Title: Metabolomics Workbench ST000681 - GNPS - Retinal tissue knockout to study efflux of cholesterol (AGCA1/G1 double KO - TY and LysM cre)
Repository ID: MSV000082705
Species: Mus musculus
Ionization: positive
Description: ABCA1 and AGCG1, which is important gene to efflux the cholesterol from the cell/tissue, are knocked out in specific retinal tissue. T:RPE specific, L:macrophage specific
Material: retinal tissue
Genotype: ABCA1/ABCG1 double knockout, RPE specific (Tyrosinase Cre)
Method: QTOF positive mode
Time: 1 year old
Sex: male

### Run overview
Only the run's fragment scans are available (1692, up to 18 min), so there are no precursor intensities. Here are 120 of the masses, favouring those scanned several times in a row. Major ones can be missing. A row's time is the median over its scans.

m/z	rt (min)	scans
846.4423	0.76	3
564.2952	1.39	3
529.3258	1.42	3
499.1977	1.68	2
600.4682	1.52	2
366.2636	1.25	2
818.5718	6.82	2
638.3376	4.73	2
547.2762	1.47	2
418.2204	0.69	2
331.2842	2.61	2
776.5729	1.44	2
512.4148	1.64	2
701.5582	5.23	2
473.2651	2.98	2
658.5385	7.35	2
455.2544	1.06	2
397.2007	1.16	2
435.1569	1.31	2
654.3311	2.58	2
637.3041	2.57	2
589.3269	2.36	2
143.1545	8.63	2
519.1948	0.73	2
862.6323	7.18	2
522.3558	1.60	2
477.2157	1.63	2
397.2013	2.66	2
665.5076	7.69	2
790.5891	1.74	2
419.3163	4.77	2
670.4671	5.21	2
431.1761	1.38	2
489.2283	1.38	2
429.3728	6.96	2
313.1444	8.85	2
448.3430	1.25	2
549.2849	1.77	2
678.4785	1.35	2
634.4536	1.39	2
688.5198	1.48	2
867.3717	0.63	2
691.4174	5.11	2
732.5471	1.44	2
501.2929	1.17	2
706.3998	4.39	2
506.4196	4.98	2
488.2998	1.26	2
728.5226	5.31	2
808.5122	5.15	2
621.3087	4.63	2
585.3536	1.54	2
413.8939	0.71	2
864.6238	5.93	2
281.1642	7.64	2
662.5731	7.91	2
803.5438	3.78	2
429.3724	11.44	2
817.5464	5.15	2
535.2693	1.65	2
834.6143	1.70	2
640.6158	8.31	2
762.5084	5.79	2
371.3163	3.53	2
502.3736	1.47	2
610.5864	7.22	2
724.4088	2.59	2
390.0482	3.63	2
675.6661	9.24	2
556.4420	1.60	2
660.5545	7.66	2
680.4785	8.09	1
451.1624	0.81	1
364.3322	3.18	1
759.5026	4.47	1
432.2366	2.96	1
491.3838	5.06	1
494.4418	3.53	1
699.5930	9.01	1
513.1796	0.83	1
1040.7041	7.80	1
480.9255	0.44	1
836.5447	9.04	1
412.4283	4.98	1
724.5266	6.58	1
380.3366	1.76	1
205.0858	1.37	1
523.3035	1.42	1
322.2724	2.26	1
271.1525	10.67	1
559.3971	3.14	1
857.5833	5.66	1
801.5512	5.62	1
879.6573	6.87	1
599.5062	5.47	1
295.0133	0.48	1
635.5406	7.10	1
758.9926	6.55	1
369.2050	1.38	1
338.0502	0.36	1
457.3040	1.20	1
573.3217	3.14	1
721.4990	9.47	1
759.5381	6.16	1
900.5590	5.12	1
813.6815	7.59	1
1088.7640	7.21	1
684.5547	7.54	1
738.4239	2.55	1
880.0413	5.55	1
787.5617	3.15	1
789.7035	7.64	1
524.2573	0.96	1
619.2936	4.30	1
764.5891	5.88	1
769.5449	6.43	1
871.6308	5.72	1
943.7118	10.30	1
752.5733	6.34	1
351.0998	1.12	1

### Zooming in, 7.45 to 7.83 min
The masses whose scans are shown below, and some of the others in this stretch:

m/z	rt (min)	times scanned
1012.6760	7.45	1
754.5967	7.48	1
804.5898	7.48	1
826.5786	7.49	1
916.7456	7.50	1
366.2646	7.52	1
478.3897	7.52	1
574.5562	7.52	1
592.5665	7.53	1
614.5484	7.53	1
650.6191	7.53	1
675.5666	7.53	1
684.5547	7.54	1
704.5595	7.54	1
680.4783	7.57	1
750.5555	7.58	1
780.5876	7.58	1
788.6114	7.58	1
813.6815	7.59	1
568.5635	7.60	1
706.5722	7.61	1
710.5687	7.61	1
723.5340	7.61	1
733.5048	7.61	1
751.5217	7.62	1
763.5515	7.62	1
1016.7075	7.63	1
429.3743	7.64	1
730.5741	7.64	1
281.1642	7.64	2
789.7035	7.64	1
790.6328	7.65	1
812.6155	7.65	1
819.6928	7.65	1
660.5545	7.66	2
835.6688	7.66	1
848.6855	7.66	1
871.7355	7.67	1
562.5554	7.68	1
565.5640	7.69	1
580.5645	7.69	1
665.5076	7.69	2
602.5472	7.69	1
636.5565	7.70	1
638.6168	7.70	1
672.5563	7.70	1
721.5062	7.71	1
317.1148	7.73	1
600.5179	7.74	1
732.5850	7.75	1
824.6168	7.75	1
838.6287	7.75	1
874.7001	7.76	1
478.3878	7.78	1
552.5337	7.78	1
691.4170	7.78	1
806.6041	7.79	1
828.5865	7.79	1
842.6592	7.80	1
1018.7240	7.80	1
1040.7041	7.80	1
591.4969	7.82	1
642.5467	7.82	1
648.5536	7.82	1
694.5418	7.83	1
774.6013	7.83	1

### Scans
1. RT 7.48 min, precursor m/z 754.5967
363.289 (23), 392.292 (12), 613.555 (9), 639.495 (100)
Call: Tentative formulas, best first: C47H80NO6+ 0.24.

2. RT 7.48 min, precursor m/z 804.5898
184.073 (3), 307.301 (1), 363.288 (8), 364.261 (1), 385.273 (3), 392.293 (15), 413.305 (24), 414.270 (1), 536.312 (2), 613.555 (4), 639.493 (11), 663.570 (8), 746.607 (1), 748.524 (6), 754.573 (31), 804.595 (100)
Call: Composition C47H83NO7P+; not identified further.
Peaks:
- 184.073 C5H15NO4P+
- 363.288 C23H39O3+
- 364.261 C18H39NO4P+
- 536.312 C29H47NO6P+
- 613.555 C41H73O3+
- 639.493 C41H68O3P+
- 748.524 C43H75NO7P+ loss of C4H8
- 754.573 C43H81NO7P+ loss of C4H2
- 804.595 C47H83NO7P+ precursor

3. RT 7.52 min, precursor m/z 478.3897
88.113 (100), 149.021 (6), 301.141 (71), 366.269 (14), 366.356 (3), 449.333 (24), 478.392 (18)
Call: Best ion formula, uncertain: C29H52NO4+. This scan alone may not settle the call.

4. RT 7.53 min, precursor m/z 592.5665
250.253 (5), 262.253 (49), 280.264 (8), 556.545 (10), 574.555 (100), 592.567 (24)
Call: Composition C38H74NO3+; not identified further.
Peaks:
- 250.253 C17H32N+
- 262.253 C18H32N+
- 280.264 C18H34NO+
- 556.545 C38H70NO+ loss of 2 H2O
- 574.555 C38H72NO2+ loss of H2O
- 592.567 C38H74NO3+ precursor

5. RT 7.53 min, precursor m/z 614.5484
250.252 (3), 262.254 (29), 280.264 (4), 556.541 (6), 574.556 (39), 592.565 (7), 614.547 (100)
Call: Likely formula C38H73NO3 ([M+Na]+, ion C38H73NNaO3+).
Peaks:
- 262.254 C18H32N+
- 556.541 C36H71NNaO+ loss of C2H2O2
- 614.547 C38H73NNaO3+ precursor

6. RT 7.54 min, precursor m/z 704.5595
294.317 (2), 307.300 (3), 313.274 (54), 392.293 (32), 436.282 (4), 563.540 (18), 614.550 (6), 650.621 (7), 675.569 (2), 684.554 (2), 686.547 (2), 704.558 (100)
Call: Likely formula C39H78NO7P ([M+H]+, ion C39H79NO7P+).
Peaks:
- 307.300 C21H39O+
- 313.274 C19H37O3+
- 392.293 C20H43NO4P+
- 436.282 C21H43NO6P+
- 563.540 C37H71O3+
- 686.547 C39H77NO6P+ loss of H2O
- 704.558 C39H79NO7P+ precursor

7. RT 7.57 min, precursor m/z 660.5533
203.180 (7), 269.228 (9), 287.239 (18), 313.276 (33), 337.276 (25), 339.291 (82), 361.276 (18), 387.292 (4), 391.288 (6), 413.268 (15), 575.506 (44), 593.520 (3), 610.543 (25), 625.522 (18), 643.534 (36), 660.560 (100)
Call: Composition C41H74NO5+; not identified further.
Peaks:
- 203.180 C15H23+
- 269.228 C20H29+
- 287.239 C20H31O+
- 313.276 C19H37O3+
- 337.276 C21H37O3+
- 339.291 C21H39O3+
- 361.276 C23H37O3+
- 387.292 C25H39O3+
- 391.288 C24H39O4+
- 575.506 C37H67O4+ loss of C4H7NO
- 610.543 C37H72NO5+ loss of C4H2
- 625.522 C41H69O4+ loss of H2O + NH3
- 643.534 C41H71O5+ loss of NH3
- 660.560 C41H74NO5+ precursor

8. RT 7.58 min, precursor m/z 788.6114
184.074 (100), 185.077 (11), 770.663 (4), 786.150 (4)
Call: Likely formula C44H86NO8P ([M+H]+, ion C44H87NO8P+). This scan alone may not settle the call.
Peaks:
- 184.074 C5H15NO4P+

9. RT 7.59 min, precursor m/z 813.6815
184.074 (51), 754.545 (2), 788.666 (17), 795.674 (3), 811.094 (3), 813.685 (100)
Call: SM 42:2;O2, C47H93N2O6P, [M+H]+; sphingomyelin by its class-specific fragments. Only the total of carbons and double bonds is known.
Peaks:
- 184.074 C5H15NO4P+
- 795.674 C47H92N2O5P+ loss of H2O
- 813.685 C47H94N2O6P+ precursor

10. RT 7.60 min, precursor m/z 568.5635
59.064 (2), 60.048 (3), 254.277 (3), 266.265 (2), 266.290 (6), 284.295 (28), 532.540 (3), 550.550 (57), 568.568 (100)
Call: Cer 36:0;O2, C36H73NO3, [M+H]+ (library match).
Peaks:
- 284.295 C18H38NO+
- 568.568 C36H74NO3+ precursor

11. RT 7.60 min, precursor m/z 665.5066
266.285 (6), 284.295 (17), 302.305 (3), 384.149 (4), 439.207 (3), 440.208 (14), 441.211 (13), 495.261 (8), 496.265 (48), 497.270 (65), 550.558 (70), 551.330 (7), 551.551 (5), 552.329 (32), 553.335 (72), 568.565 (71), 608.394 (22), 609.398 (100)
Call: Composition C41H70NaO5+; not identified further. This ion alone may not settle the call.

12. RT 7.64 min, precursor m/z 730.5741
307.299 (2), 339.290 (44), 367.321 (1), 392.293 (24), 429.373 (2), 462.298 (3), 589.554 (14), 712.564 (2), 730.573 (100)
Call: Composition C41H81NO7P+; not identified further. Likely class: Glycerophospholipids.
Peaks:
- 307.299 C21H39O+
- 339.290 C21H39O3+
- 462.298 C23H45NO6P+
- 589.554 C39H73O3+
- 730.573 C41H81NO7P+ precursor

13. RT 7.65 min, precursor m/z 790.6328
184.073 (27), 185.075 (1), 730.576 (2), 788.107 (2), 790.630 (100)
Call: PC 36:0, C44H88NO8P, [M+H]+; phosphatidylcholine by its class-specific fragments.
Peaks:
- 184.073 C5H15NO4P+
- 730.576 C41H81NO7P+ loss of C3H8O
- 790.630 C44H89NO8P+ precursor

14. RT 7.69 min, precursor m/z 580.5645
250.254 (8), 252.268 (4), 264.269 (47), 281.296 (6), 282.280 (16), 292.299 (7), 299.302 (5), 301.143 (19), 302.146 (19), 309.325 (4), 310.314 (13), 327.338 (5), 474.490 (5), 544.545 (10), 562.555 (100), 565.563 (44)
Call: Cer 18:1;O2/19:0, C37H73NO3, [M+H]+; ceramide by its class-specific fragments.
Peaks:
- 250.254 C17H32N+
- 252.268 C17H34N+
- 264.269 C18H34N+
- 282.280 C18H36NO+
- 292.299 C20H38N+
- 310.314 C20H40NO+
- 544.545 C37H70NO+ loss of 2 H2O
- 562.555 C37H72NO2+ loss of H2O

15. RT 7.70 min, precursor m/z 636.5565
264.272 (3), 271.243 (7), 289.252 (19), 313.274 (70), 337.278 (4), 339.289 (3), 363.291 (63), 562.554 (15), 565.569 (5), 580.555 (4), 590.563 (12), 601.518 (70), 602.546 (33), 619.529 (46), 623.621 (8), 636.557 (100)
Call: Composition C39H74NO5+; not identified further.
Peaks:
- 271.243 C20H31+
- 289.252 C20H33O+
- 313.274 C19H37O3+
- 339.289 C21H39O3+
- 363.291 C23H39O3+
- 562.554 C37H72NO2+ loss of C2H2O3
- 601.518 C39H69O4+ loss of H2O + NH3
- 619.529 C39H71O5+ loss of NH3
- 636.557 C39H74NO5+ precursor

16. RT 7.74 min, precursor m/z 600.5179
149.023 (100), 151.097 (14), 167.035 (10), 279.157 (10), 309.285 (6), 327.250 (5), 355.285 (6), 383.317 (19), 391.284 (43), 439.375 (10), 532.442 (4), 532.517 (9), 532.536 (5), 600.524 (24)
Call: Best ion formula, uncertain: C35H70NO6+.
Peaks:
- 149.023 C8H5O3+
- 151.097 C6H15O4+
- 167.035 C8H7O4+
- 355.285 C21H39O4+
- 383.317 C23H43O4+
- 600.524 C35H70NO6+ precursor

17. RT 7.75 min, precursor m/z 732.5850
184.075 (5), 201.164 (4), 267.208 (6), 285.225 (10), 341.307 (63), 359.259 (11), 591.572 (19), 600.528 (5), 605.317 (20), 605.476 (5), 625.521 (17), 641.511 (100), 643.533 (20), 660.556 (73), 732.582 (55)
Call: Mass differences fit C2H8NO4P to 591.572. Tentative formulas, best first: C41H83NO7P+ 0.19.

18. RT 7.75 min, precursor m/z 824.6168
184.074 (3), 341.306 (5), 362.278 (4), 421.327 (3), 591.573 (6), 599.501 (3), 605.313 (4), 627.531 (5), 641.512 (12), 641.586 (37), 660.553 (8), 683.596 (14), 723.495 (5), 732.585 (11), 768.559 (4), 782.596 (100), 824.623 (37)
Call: Best ion formula, uncertain: C47H87NO8P+.

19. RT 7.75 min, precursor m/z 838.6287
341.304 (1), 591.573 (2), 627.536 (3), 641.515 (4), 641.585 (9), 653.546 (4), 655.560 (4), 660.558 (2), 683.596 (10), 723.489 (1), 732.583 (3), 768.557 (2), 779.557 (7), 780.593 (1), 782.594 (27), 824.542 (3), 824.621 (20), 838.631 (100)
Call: Best ion formula, uncertain: C46H90NNaO8P+. This ion alone may not settle the call.
Peaks:
- 341.304 C21H41O3+
- 627.536 C39H72NaO4+
- 723.489 C39H73NaO8P+
- 768.557 C41H80NNaO8P+ loss of C5H10
- 779.557 C43H81NaO8P+ loss of C3H9N
- 824.621 C45H88NNaO8P+ loss of CH2
- 838.631 C46H90NNaO8P+ precursor

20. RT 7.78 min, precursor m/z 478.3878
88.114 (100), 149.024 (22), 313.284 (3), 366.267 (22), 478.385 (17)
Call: Best ion formula, uncertain: C29H52NO4+. This scan alone may not settle the call. Much of the strong signal is not assigned to this ion.

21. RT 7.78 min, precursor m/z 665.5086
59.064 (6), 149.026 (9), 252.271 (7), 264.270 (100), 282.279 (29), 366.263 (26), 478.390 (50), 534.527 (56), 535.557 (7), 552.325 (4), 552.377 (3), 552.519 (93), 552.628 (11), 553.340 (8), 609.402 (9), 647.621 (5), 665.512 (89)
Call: Composition C41H70NaO5+; not identified further. This ion alone may not settle the call. Much of the strong signal is not assigned to this ion.

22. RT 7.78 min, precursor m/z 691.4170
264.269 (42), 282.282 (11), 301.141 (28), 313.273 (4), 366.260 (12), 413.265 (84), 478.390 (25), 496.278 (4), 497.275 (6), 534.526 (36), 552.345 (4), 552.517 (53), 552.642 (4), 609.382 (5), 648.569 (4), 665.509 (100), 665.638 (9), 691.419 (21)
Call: Composition C40H60NaO8+; not identified further. This scan alone may not settle the call. Much of the strong signal is not assigned to this ion.

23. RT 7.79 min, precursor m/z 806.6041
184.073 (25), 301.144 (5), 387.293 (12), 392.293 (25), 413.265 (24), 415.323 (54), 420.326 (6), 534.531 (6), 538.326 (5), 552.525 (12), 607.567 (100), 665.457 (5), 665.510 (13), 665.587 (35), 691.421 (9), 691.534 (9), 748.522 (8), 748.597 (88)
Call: Best ion formula, uncertain: C47H85NO7P+.
Peaks:
- 184.073 C5H15NO4P+
- 415.323 C27H43O3+
- 538.326 C29H49NO6P+
- 607.567 C39H75O4+
- 665.457 C38H66O7P+
- 748.597 C45H83NO5P+ loss of C2H2O2

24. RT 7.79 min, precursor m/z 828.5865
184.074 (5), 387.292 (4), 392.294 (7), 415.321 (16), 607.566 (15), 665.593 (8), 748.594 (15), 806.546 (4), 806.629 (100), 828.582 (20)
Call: Best ion formula, uncertain: C47H84NNaO7P+. This ion alone may not settle the call. Much of the strong signal is not assigned to this ion.

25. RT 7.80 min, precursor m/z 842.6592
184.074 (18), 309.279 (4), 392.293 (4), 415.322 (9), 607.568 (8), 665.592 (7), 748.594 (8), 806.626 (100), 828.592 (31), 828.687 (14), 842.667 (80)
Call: Likely formula C48H92NO8P ([M+H]+, ion C48H93NO8P+). This scan alone may not settle the call.
Peaks:
- 184.074 C5H15NO4P+
- 415.322 C27H43O3+
- 607.568 C39H75O4+
- 748.594 C41H83NO8P+ loss of C7H10
- 842.667 C48H93NO8P+ precursor

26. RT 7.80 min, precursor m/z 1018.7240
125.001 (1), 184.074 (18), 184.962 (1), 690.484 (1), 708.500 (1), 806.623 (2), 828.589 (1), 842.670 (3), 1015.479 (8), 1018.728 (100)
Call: Likely the lipid PC 54:12 (C62H100NO8P, [M+H]+).
Peaks:
- 125.001 C2H6O4P+
- 184.074 C5H15NO4P+
- 806.623 C51H85NO4P+
- 828.589 C49H83NO7P+
- 1018.728 C62H101NO8P+ precursor

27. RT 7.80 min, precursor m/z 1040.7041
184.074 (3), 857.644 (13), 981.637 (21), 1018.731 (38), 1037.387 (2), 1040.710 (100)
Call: Elutes with scan 26, and together they fit one molecule, C62H100NO8P, as [M+H]+ there and [M+Na]+ here. That would make the ion C62H100NNaO8P+.

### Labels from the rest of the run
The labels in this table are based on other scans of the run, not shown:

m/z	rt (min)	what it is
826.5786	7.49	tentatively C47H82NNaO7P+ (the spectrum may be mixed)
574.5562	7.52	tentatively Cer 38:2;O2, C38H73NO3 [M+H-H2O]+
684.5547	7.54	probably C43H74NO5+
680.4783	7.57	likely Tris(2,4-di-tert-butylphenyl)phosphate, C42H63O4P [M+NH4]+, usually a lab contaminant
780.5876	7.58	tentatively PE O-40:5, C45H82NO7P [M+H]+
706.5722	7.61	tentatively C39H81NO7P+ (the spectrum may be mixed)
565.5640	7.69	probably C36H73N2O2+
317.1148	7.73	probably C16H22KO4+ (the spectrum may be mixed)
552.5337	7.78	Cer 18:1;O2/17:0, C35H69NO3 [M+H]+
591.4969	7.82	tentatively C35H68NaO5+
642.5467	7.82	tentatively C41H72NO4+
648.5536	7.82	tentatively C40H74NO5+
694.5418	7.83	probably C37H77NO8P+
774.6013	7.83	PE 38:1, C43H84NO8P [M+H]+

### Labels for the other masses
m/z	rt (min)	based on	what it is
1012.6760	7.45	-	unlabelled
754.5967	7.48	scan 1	unlabelled
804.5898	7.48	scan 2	C47H83NO7P+
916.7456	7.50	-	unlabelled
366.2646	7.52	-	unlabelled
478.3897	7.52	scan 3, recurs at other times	tentatively C29H52NO4+ (perhaps background, or a peak's tail)
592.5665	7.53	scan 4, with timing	probably [M+H]+ of the molecule that gives 574.5562 (tentatively Cer 38:2;O2)
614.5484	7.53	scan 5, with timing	probably [M+Na]+ of the molecule that gives 574.5562 (tentatively Cer 38:2;O2)
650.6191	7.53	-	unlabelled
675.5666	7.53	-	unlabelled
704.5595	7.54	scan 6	probably C39H78NO7P [M+H]+
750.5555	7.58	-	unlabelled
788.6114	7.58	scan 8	probably C44H86NO8P [M+H]+
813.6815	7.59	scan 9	SM 42:2;O2, C47H93N2O6P [M+H]+
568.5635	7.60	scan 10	putatively Cer 36:0;O2, C36H73NO3 [M+H]+
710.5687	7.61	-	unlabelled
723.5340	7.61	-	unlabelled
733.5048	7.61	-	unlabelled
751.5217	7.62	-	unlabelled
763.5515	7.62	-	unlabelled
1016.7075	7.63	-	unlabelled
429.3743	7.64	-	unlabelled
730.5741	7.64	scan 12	C41H81NO7P+
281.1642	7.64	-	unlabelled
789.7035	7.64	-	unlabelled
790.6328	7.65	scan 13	PC 36:0, C44H88NO8P [M+H]+
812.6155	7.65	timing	probably [M+Na]+ of the molecule that gives 790.6328 (PC 36:0)
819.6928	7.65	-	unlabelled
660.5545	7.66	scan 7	C41H74NO5+
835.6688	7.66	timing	probably [M+Na]+ of the molecule that gives 813.6815 (SM 42:2;O2)
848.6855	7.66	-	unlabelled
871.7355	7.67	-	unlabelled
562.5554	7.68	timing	probably [M+H-H2O]+ of the molecule that gives 580.5645 (Cer 18:1;O2/19:0)
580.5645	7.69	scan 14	Cer 18:1;O2/19:0, C37H73NO3 [M+H]+
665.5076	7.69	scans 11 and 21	probably C41H70NaO5+
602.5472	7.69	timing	probably [M+Na]+ of the molecule that gives 580.5645 (Cer 18:1;O2/19:0)
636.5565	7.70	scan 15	C39H74NO5+
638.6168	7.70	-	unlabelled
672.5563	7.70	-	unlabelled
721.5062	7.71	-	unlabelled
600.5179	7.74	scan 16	tentatively C35H70NO6+
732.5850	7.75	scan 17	unlabelled
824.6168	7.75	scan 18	tentatively C47H87NO8P+
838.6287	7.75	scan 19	tentatively C46H90NNaO8P+
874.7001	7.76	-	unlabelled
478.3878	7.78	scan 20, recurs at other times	tentatively C29H52NO4+ (the spectrum may be mixed) (perhaps background, or a peak's tail)
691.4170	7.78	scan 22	probably C40H60NaO8+ (the spectrum may be mixed)
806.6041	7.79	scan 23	tentatively C47H85NO7P+
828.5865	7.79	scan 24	tentatively C47H84NNaO7P+ (the spectrum may be mixed)
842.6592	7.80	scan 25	probably C48H92NO8P [M+H]+
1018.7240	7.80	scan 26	likely PC 54:12, C62H100NO8P [M+H]+
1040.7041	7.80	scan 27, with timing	probably [M+Na]+ of the molecule that gives 1018.7240 (likely PC 54:12)

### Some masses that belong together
- At 7.52 min, 3 masses probably come from one molecule, tentatively Cer 38:2;O2 (C38H73NO3): 574.5562 [M+H-H2O]+, 592.5665 [M+H]+ and 614.5484 [M+Na]+.
- At 7.59 min, 2 masses probably come from one molecule, SM 42:2;O2 (C47H93N2O6P): 813.6815 [M+H]+ and 835.6688 [M+Na]+.
- At 7.65 min, 2 masses probably come from one molecule, PC 36:0 (C44H88NO8P): 790.6328 [M+H]+ and 812.6155 [M+Na]+.
- At 7.69 min, 3 masses probably come from one molecule, Cer 18:1;O2/19:0 (C37H73NO3): 580.5645 [M+H]+, 602.5472 [M+Na]+ and 562.5554 [M+H-H2O]+.
- At 7.80 min, 2 masses probably come from one molecule, likely PC 54:12 (C62H100NO8P): 1018.7240 [M+H]+ and 1040.7041 [M+Na]+.